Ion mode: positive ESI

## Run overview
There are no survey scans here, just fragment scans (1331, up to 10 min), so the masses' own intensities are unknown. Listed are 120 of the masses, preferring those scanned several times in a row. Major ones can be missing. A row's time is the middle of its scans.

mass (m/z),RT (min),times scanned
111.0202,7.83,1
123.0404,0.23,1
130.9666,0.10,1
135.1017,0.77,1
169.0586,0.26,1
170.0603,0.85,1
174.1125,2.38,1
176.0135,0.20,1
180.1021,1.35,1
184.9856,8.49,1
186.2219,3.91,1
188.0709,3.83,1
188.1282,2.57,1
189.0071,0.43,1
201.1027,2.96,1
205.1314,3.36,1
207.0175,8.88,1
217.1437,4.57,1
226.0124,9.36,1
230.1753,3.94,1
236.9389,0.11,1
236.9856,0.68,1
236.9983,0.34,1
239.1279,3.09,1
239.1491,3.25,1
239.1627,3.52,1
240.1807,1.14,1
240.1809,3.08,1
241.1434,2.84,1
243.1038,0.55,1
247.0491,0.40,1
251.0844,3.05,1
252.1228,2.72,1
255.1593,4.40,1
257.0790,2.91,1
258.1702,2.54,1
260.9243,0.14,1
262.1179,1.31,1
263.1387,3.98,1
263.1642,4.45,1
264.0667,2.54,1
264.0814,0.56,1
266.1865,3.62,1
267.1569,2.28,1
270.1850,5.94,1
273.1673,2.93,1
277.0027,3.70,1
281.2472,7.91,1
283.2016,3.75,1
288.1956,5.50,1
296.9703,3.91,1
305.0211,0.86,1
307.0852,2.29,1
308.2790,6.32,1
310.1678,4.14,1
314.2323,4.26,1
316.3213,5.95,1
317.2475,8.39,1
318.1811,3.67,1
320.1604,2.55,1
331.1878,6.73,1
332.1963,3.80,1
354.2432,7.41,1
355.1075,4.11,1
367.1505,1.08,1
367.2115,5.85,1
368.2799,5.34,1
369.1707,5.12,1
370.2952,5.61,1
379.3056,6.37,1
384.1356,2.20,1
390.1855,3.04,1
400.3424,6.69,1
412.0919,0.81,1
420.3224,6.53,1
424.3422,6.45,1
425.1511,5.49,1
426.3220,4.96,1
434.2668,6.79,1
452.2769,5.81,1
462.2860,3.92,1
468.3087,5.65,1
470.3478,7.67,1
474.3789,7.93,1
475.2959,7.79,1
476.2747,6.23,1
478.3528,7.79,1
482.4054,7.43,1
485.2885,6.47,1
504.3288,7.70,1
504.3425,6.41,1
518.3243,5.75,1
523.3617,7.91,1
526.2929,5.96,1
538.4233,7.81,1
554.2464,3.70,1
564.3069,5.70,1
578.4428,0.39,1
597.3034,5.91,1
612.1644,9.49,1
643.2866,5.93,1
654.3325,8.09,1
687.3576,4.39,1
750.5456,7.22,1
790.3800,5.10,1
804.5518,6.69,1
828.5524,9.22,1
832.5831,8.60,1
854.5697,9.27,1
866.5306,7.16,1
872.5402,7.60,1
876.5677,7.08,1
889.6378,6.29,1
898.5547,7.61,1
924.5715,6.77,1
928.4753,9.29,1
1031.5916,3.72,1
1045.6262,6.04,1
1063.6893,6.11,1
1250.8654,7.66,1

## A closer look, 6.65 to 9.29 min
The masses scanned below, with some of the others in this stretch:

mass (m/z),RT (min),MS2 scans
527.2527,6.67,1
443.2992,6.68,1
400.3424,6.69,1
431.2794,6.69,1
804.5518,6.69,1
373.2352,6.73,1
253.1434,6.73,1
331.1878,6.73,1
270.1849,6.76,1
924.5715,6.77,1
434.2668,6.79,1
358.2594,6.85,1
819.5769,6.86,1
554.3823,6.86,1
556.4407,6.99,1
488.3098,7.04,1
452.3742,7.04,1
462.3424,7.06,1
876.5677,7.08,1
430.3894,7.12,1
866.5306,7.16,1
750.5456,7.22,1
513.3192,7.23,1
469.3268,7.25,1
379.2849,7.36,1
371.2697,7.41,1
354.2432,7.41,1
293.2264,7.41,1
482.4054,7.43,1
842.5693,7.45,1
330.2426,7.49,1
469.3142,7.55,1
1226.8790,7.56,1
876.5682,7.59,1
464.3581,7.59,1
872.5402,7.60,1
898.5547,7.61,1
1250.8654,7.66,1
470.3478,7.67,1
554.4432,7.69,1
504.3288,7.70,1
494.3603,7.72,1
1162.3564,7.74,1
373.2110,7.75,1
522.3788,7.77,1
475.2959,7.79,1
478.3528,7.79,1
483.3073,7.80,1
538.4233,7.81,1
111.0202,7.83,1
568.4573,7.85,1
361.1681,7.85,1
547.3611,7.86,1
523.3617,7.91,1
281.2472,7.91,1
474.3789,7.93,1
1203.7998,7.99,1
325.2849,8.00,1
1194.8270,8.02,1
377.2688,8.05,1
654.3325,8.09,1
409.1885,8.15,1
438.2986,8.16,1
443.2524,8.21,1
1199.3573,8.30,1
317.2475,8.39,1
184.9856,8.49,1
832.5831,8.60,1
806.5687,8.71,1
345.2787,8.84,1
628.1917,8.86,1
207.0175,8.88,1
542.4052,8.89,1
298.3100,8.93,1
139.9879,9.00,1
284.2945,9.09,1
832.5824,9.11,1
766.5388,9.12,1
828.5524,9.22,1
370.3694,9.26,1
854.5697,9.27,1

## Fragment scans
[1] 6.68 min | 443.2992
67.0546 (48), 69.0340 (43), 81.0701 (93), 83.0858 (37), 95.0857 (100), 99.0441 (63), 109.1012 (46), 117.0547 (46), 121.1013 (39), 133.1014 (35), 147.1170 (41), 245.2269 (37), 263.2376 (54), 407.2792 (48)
Precursor loses 2 H2O to 407.2792. Low-mass fragments fit 147.1170 C11H15+, 133.1014 C10H13+, 121.1013 C9H13+, 117.0547 C5H9O3+, 109.1012 C8H13+, 99.0441 C5H7O2+, 95.0857 C7H11+, 83.0858 C6H11+, 81.0701 C6H9+, 69.0340 C4H5O+, 67.0546 C5H7+.

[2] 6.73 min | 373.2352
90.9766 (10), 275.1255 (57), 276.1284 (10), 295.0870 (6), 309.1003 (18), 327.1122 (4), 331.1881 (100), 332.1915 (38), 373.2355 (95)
Composition C21H34NaO4+; not identified further. This ion alone may not settle the call.
Fragment ions: m/z 275.1255 C14H20NaO4+ (loss of C7H14); m/z 331.1881 C18H28NaO4+ (loss of C3H6); m/z 373.2355 C21H34NaO4+ (precursor)

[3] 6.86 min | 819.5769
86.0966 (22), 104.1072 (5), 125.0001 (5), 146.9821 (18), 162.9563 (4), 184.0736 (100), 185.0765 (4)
Low-mass fragments fit 104.1072 C5H14NO+, 86.0966 C5H12N+.

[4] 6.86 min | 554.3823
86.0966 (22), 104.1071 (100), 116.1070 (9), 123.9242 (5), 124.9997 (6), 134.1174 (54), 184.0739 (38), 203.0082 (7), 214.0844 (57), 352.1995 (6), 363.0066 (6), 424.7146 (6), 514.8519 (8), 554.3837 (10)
Best ion formula, uncertain: C27H57NO8P+. Class: Glycerophospholipids.
Fragment ions: m/z 86.0966 C5H12N+; m/z 104.1071 C5H14NO+; m/z 116.1070 C6H14NO+; m/z 124.9997 C2H6O4P+; m/z 134.1174 C6H16NO2+; m/z 184.0739 C5H15NO4P+; m/z 214.0844 C6H17NO5P+; m/z 554.3837 C27H57NO8P+ (precursor)

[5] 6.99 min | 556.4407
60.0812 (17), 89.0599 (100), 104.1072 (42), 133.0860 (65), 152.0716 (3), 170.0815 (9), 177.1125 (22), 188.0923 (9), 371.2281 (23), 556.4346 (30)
Composition C28H62NO9+; not identified further. Class: Organooxygen compounds.
Fragment ions: m/z 89.0599 C4H9O2+; m/z 133.0860 C6H13O3+; m/z 170.0815 C8H12NO3+; m/z 177.1125 C8H17O4+; m/z 188.0923 C8H14NO4+; m/z 371.2281 C16H35O9+

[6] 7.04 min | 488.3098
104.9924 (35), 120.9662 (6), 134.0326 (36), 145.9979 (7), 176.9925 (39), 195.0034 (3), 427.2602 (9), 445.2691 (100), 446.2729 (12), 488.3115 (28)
Tentatively the lipid LPE O-18:1 (C23H48NO6P, [M+Na]+).
Fragment ions: m/z 145.9979 C2H6NNaO3P+; m/z 176.9925 C3H7NaO5P+; m/z 427.2602 C21H41NaO5P+ (loss of C2H7NO); m/z 445.2691 C21H43NaO6P+ (loss of C2H5N); m/z 488.3115 C23H48NNaO6P+ (precursor)

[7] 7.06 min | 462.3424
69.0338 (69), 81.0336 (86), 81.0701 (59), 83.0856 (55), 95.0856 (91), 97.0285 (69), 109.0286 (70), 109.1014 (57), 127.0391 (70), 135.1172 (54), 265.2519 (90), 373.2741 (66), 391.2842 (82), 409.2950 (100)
C24H48NO7+; most likely C24H44O7 as [M+NH4]+. No structure assigned.
Fragment ions: m/z 69.0338 C4H5O+; m/z 81.0336 C5H5O+; m/z 81.0701 C6H9+; m/z 83.0856 C6H11+; m/z 95.0856 C7H11+; m/z 97.0285 C5H5O2+; m/z 109.0286 C6H5O2+; m/z 109.1014 C8H13+; m/z 127.0391 C6H7O3+; m/z 135.1172 C10H15+; m/z 265.2519 C18H33O+; m/z 373.2741 C24H37O3+; m/z 391.2842 C24H39O4+; m/z 409.2950 C24H41O5+ (loss of 2 H2O + NH3)

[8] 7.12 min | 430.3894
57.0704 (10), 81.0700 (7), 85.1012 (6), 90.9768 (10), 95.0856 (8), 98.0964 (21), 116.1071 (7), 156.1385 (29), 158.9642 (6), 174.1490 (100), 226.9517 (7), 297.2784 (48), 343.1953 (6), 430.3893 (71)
C25H52NO4+; most likely C25H51NO4 as [M+H]+. No structure assigned. Class: Fatty Acyls.
Structure candidates for C25H51NO4 [M+H]+, most likely first: CCCCCCCCCCCCCCCC(=O)OC(C)CN(CC(C)O)CC(C)O (in silico), p=0.13; other, p=0.87
Fragment ions: m/z 57.0704 C4H9+; m/z 81.0700 C6H9+; m/z 85.1012 C6H13+; m/z 95.0856 C7H11+; m/z 98.0964 C6H12N+; m/z 116.1071 C6H14NO+; m/z 156.1385 C9H18NO+; m/z 174.1490 C9H20NO2+; m/z 297.2784 C19H37O2+; m/z 430.3893 C25H52NO4+ (precursor)

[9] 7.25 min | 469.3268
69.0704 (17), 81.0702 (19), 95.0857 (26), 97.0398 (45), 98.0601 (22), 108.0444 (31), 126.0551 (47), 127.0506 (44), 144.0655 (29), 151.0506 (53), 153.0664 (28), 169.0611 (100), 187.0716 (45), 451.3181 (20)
Composition C25H45N2O6+; not identified further.
Structure candidates for C25H44N2O6 [M+H]+, most likely first: CCCCCCCCC=CCCCCCCCC(=O)OCC1OC2NC(=O)NC2C(O)C1O (in silico), p=0.11; other, p=0.89
Fragment ions: m/z 69.0704 C5H9+; m/z 81.0702 C6H9+; m/z 95.0857 C7H11+; m/z 97.0398 C4H5N2O+; m/z 98.0601 C5H8NO+; m/z 108.0444 C6H6NO+; m/z 126.0551 C6H8NO2+; m/z 127.0506 C5H7N2O2+; m/z 144.0655 C6H10NO3+; m/z 151.0506 C7H7N2O2+; m/z 153.0664 C7H9N2O2+; m/z 169.0611 C7H9N2O3+; m/z 187.0716 C7H11N2O4+; m/z 451.3181 C25H43N2O5+ (loss of H2O)

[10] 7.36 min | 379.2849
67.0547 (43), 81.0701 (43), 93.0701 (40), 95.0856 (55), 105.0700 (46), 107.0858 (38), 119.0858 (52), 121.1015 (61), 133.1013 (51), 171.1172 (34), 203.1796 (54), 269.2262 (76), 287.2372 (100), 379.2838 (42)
Composition C23H39O4+; not identified further. Class: Glycerolipids.
Fragment ions: m/z 67.0547 C5H7+; m/z 81.0701 C6H9+; m/z 93.0701 C7H9+; m/z 95.0856 C7H11+; m/z 105.0700 C8H9+; m/z 107.0858 C8H11+; m/z 119.0858 C9H11+; m/z 121.1015 C9H13+; m/z 133.1013 C10H13+; m/z 171.1172 C13H15+; m/z 203.1796 C15H23+; m/z 269.2262 C20H29+; m/z 287.2372 C20H31O+ (loss of C3H8O3); m/z 379.2838 C23H39O4+ (precursor)

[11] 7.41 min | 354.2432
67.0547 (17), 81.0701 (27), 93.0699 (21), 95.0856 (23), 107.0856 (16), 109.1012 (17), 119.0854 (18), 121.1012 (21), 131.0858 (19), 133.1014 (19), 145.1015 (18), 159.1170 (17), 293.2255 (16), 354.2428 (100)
Precursor ion composition C23H32NO2+; no structure assigned.
Fragment ions: m/z 67.0547 C5H7+; m/z 81.0701 C6H9+; m/z 93.0699 C7H9+; m/z 95.0856 C7H11+; m/z 107.0856 C8H11+; m/z 109.1012 C8H13+; m/z 119.0854 C9H11+; m/z 121.1012 C9H13+; m/z 131.0858 C10H11+; m/z 133.1014 C10H13+; m/z 145.1015 C11H13+; m/z 159.1170 C12H15+; m/z 354.2428 C23H32NO2+ (precursor)

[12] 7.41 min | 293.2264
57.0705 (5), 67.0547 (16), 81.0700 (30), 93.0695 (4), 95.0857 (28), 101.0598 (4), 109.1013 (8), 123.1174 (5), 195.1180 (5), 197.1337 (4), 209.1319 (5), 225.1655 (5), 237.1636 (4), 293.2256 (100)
Composition C22H29+; not identified further.
Fragment ions: m/z 57.0705 C4H9+; m/z 67.0547 C5H7+; m/z 81.0700 C6H9+; m/z 93.0695 C7H9+; m/z 95.0857 C7H11+; m/z 109.1013 C8H13+; m/z 123.1174 C9H15+; m/z 195.1180 C15H15+ (loss of C7H14); m/z 197.1337 C15H17+ (loss of C7H12); m/z 209.1319 C16H17+ (loss of C6H12); m/z 237.1636 C18H21+ (loss of C4H8); m/z 293.2256 C22H29+ (precursor)

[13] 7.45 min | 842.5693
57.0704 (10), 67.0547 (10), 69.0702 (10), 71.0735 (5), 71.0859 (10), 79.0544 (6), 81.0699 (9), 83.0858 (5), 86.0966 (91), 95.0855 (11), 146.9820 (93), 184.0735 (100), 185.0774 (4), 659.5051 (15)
Best ion formula, uncertain: C47H82NNaO8P+. Class: Glycerophospholipids.
Fragment ions: m/z 57.0704 C4H9+; m/z 67.0547 C5H7+; m/z 69.0702 C5H9+; m/z 71.0859 C5H11+; m/z 79.0544 C6H7+; m/z 81.0699 C6H9+; m/z 83.0858 C6H11+; m/z 86.0966 C5H12N+; m/z 95.0855 C7H11+; m/z 146.9820 C2H5NaO4P+; m/z 659.5051 C44H67O4+

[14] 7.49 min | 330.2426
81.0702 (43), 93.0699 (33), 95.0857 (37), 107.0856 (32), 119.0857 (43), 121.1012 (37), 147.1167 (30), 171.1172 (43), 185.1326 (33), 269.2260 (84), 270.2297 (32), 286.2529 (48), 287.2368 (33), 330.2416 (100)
Composition C21H32NO2+; not identified further.
Fragment ions: m/z 81.0702 C6H9+; m/z 93.0699 C7H9+; m/z 95.0857 C7H11+; m/z 107.0856 C8H11+; m/z 119.0857 C9H11+; m/z 121.1012 C9H13+; m/z 147.1167 C11H15+; m/z 171.1172 C13H15+; m/z 185.1326 C14H17+; m/z 269.2260 C20H29+ (loss of CH3NO2); m/z 286.2529 C20H32N+ (loss of CO2); m/z 287.2368 C20H31O+ (loss of HNCO); m/z 330.2416 C21H32NO2+ (precursor)

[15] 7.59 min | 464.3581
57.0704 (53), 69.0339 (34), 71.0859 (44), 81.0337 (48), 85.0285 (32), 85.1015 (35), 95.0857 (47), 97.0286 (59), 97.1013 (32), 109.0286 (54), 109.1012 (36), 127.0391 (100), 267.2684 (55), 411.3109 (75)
C24H50NO7+; most likely C24H46O7 as [M+NH4]+. No structure assigned.
Structure candidates for C24H46O7 [M+NH4]+, most likely first: CCCCCCCCCCCCCCCCCC(=O)OCC1OC(O)C(O)C(O)C1O, p=0.19; CCCCCCCCCCCCCCCCCC(=O)OC1C(O)C(O)C(O)C(O)C1O, p=0.06; CCCCCCCCCCCCCCCC(=O)OCC1OC(OCC)C(O)C(O)C1O, p=0.05; other, p=0.70
Fragment ions: m/z 57.0704 C4H9+; m/z 69.0339 C4H5O+; m/z 71.0859 C5H11+; m/z 81.0337 C5H5O+; m/z 85.0285 C4H5O2+; m/z 85.1015 C6H13+; m/z 95.0857 C7H11+; m/z 97.0286 C5H5O2+; m/z 97.1013 C7H13+; m/z 109.0286 C6H5O2+; m/z 109.1012 C8H13+; m/z 127.0391 C6H7O3+; m/z 267.2684 C18H35O+; m/z 411.3109 C24H43O5+ (loss of 2 H2O + NH3)

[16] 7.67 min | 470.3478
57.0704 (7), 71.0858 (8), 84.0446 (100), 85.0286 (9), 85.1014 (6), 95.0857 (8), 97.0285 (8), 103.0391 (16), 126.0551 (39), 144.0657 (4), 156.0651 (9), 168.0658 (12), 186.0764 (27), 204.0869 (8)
Composition C26H48NO6+; not identified further.
Fragment ions: m/z 57.0704 C4H9+; m/z 71.0858 C5H11+; m/z 84.0446 C4H6NO+; m/z 85.0286 C4H5O2+; m/z 85.1014 C6H13+; m/z 95.0857 C7H11+; m/z 97.0285 C5H5O2+; m/z 103.0391 C4H7O3+; m/z 126.0551 C6H8NO2+; m/z 144.0657 C6H10NO3+; m/z 156.0651 C7H10NO3+; m/z 168.0658 C8H10NO3+; m/z 186.0764 C8H12NO4+; m/z 204.0869 C8H14NO5+

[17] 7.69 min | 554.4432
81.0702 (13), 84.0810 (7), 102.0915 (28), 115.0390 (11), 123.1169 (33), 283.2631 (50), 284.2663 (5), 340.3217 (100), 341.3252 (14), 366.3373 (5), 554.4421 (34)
Composition C32H60NO6+; not identified further. Class: Fatty Acyls.
Fragment ions: m/z 81.0702 C6H9+; m/z 84.0810 C5H10N+; m/z 102.0915 C5H12NO+; m/z 115.0390 C5H7O3+; m/z 123.1169 C9H15+; m/z 283.2631 C18H35O2+; m/z 340.3217 C21H42NO2+; m/z 366.3373 C23H44NO2+; m/z 554.4421 C32H60NO6+ (precursor)

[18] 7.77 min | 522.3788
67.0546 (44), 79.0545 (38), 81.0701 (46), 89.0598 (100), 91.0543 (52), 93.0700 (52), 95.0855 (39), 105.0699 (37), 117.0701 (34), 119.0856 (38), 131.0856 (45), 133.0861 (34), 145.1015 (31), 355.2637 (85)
Best ion formula, uncertain: C30H52NO6+.
Fragment ions: m/z 67.0546 C5H7+; m/z 79.0545 C6H7+; m/z 81.0701 C6H9+; m/z 91.0543 C7H7+; m/z 93.0700 C7H9+; m/z 95.0855 C7H11+; m/z 105.0699 C8H9+; m/z 117.0701 C9H9+; m/z 119.0856 C9H11+; m/z 131.0856 C10H11+; m/z 145.1015 C11H13+

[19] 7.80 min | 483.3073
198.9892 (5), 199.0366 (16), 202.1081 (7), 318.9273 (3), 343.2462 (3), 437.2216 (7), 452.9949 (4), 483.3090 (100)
Composition C28H44NaO5+; not identified further. This ion alone may not settle the call.

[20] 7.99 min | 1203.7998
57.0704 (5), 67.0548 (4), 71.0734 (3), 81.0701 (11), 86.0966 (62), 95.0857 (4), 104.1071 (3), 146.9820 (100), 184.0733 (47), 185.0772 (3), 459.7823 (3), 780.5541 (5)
Low-mass fragments fit 86.0966 C5H12N+, 81.0701 C6H9+, 57.0704 C4H9+.

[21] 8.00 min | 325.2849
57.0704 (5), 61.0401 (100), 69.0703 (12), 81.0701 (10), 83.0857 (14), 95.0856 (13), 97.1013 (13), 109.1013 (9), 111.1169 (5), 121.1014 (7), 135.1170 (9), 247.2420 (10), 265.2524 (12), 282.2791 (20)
Composition C19H37N2O2+; not identified further. Class: Carboximidic acids and derivatives.
Fragment ions: m/z 57.0704 C4H9+; m/z 69.0703 C5H9+; m/z 81.0701 C6H9+; m/z 83.0857 C6H11+; m/z 95.0856 C7H11+; m/z 97.1013 C7H13+; m/z 109.1013 C8H13+; m/z 111.1169 C8H15+; m/z 121.1014 C9H13+; m/z 135.1170 C10H15+; m/z 247.2420 C18H31+ (loss of CH6N2O2); m/z 265.2524 C18H33O+ (loss of CH4N2O); m/z 282.2791 C18H36NO+ (loss of HNCO)

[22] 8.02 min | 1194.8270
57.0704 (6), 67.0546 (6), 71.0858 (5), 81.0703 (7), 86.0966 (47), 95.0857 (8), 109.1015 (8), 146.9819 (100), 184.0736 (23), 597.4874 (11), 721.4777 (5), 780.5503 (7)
Low-mass fragments fit 109.1015 C8H13+, 95.0857 C7H11+, 86.0966 C5H12N+, 81.0703 C6H9+, 67.0546 C5H7+, 57.0704 C4H9+.

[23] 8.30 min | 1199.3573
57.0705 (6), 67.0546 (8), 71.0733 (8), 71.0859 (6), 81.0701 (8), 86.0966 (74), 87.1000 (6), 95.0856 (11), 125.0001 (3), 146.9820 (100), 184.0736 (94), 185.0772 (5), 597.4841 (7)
Low-mass fragments fit 95.0856 C7H11+, 86.0966 C5H12N+, 81.0701 C6H9+, 71.0859 C5H11+, 67.0546 C5H7+, 57.0705 C4H9+.

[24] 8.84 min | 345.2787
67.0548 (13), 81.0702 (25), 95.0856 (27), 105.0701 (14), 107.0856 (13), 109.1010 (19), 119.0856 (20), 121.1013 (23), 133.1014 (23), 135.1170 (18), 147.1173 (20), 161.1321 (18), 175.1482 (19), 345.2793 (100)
Composition C23H37O2+; not identified further.
Fragment ions: m/z 67.0548 C5H7+; m/z 81.0702 C6H9+; m/z 95.0856 C7H11+; m/z 105.0701 C8H9+; m/z 107.0856 C8H11+; m/z 109.1010 C8H13+; m/z 119.0856 C9H11+; m/z 121.1013 C9H13+; m/z 133.1014 C10H13+; m/z 135.1170 C10H15+; m/z 147.1173 C11H15+; m/z 161.1321 C12H17+; m/z 175.1482 C13H19+; m/z 345.2793 C23H37O2+ (precursor)

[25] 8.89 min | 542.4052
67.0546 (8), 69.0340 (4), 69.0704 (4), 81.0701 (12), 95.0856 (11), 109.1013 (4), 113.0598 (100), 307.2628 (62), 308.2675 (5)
C30H56NO7+; most likely C30H52O7 as [M+NH4]+. No structure assigned.
Structure candidates for C30H52O7 [M+NH4]+, most likely first: C=C(C)C(=O)OCCOCCOCCOCCOC(=O)CCCCCCCC=CCC=CCCCCC (in silico), p=0.20; other, p=0.80
Fragment ions: m/z 67.0546 C5H7+; m/z 69.0340 C4H5O+; m/z 69.0704 C5H9+; m/z 81.0701 C6H9+; m/z 95.0856 C7H11+; m/z 109.1013 C8H13+; m/z 113.0598 C6H9O2+; m/z 307.2628 C20H35O2+

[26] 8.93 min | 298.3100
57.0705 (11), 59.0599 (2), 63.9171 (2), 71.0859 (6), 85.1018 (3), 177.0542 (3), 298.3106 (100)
Composition C19H40NO+; not identified further.
Fragment ions: m/z 57.0705 C4H9+; m/z 71.0859 C5H11+; m/z 85.1018 C6H13+; m/z 298.3106 C19H40NO+ (precursor)

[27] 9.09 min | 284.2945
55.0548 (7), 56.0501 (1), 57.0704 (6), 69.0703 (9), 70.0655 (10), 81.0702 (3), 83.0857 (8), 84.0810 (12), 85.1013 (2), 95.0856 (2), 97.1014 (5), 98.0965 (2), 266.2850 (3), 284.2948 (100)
C18H38NO+; most likely C18H37NO as [M+H]+. No structure assigned.
Structure candidates for C18H37NO [M+H]+, most likely first: N-octadecylidenehydroxylamine, CCCCCCCCCCCCCCCCCC=NO, p=0.18; other, p=0.82
Fragment ions: m/z 55.0548 C4H7+; m/z 56.0501 C3H6N+; m/z 57.0704 C4H9+; m/z 69.0703 C5H9+; m/z 70.0655 C4H8N+; m/z 81.0702 C6H9+; m/z 83.0857 C6H11+; m/z 84.0810 C5H10N+; m/z 85.1013 C6H13+; m/z 95.0856 C7H11+; m/z 97.1014 C7H13+; m/z 98.0965 C6H12N+; m/z 266.2850 C18H36N+ (loss of H2O); m/z 284.2948 C18H38NO+ (precursor)

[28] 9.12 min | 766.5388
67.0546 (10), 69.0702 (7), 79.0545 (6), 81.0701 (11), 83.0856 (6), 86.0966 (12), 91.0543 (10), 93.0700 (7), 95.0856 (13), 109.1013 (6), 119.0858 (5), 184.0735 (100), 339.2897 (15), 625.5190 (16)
Composition C43H77NO8P+; not identified further. Class: Glycerophospholipids.
Fragment ions: m/z 67.0546 C5H7+; m/z 69.0702 C5H9+; m/z 79.0545 C6H7+; m/z 81.0701 C6H9+; m/z 83.0856 C6H11+; m/z 86.0966 C5H12N+; m/z 91.0543 C7H7+; m/z 93.0700 C7H9+; m/z 95.0856 C7H11+; m/z 109.1013 C8H13+; m/z 119.0858 C9H11+; m/z 184.0735 C5H15NO4P+; m/z 339.2897 C21H39O3+; m/z 625.5190 C41H69O4+

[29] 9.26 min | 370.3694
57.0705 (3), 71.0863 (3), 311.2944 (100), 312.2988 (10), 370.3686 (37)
[M]+ of C23H48NO2; probably Choline stearate, CCCCCCCCCCCCCCCCCC(=O)OCC[N+](C)(C)C or a near isomer.
Fragment ions: m/z 311.2944 C20H39O2+ (loss of C3H9N); m/z 370.3686 C23H48NO2+ (precursor)

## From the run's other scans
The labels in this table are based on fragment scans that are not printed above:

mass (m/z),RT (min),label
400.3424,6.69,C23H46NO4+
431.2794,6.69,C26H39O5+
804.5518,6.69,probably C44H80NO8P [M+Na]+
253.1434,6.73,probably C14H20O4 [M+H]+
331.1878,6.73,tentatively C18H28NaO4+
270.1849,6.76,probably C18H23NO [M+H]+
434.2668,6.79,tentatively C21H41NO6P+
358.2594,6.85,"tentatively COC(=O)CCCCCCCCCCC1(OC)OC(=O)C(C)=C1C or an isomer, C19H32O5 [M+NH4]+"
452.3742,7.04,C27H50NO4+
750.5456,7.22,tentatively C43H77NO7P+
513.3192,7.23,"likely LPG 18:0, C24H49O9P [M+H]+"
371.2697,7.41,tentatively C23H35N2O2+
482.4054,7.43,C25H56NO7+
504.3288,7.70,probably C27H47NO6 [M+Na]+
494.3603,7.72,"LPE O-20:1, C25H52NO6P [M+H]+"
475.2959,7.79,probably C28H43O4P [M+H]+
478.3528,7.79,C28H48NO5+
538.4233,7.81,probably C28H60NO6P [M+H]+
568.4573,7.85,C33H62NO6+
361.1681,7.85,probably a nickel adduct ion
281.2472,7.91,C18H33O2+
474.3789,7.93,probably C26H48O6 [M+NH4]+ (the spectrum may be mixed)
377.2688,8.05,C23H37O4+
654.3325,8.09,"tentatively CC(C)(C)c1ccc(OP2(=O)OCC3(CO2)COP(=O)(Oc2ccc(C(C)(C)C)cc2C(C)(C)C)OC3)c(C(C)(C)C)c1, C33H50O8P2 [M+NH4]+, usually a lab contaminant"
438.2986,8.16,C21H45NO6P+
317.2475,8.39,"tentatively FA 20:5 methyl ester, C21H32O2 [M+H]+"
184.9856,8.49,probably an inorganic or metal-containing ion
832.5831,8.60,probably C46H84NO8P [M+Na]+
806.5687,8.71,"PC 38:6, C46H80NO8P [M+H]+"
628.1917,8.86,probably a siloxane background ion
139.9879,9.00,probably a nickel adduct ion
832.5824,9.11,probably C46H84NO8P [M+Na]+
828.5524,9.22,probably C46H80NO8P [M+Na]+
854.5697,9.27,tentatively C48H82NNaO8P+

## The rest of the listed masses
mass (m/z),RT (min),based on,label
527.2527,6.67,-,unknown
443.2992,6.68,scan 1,unknown
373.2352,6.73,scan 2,probably C21H34NaO4+
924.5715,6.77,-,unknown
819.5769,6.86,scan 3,unknown
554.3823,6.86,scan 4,tentatively C27H57NO8P+
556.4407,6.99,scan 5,C28H62NO9+
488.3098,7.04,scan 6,"tentatively LPE O-18:1, C23H48NO6P [M+Na]+"
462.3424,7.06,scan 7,probably C24H44O7 [M+NH4]+
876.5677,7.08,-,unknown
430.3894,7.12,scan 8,probably C25H51NO4 [M+H]+
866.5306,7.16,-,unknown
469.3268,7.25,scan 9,C25H45N2O6+
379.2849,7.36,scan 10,C23H39O4+
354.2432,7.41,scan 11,C23H32NO2+
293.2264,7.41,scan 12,C22H29+
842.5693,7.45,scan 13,tentatively C47H82NNaO8P+
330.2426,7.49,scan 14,C21H32NO2+
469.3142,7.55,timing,probably [M+Na]+ of the molecule that gives 464.3581 (C24H46O7)
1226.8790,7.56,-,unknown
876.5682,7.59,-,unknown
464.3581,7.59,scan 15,probably C24H46O7 [M+NH4]+
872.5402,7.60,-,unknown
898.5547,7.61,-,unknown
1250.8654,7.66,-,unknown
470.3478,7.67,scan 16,C26H48NO6+
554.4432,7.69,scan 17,C32H60NO6+
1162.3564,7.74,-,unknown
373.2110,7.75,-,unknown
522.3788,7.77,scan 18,tentatively C30H52NO6+
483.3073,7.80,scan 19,probably C28H44NaO5+
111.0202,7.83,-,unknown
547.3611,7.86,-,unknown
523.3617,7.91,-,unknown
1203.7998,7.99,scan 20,unknown
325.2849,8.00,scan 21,C19H37N2O2+
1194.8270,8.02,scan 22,unknown
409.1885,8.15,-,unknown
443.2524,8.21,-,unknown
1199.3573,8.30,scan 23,unknown
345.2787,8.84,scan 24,C23H37O2+
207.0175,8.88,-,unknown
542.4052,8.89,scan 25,probably C30H52O7 [M+NH4]+
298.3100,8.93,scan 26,C19H40NO+
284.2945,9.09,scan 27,probably C18H37NO [M+H]+
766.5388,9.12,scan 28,C43H77NO8P+
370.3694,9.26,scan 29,"likely Choline stearate or an isomer, C23H48NO2 [M]+"

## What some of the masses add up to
- At 7.59 min, 2 masses probably come from one molecule, C24H46O7: 464.3581 [M+NH4]+ and 469.3142 [M+Na]+.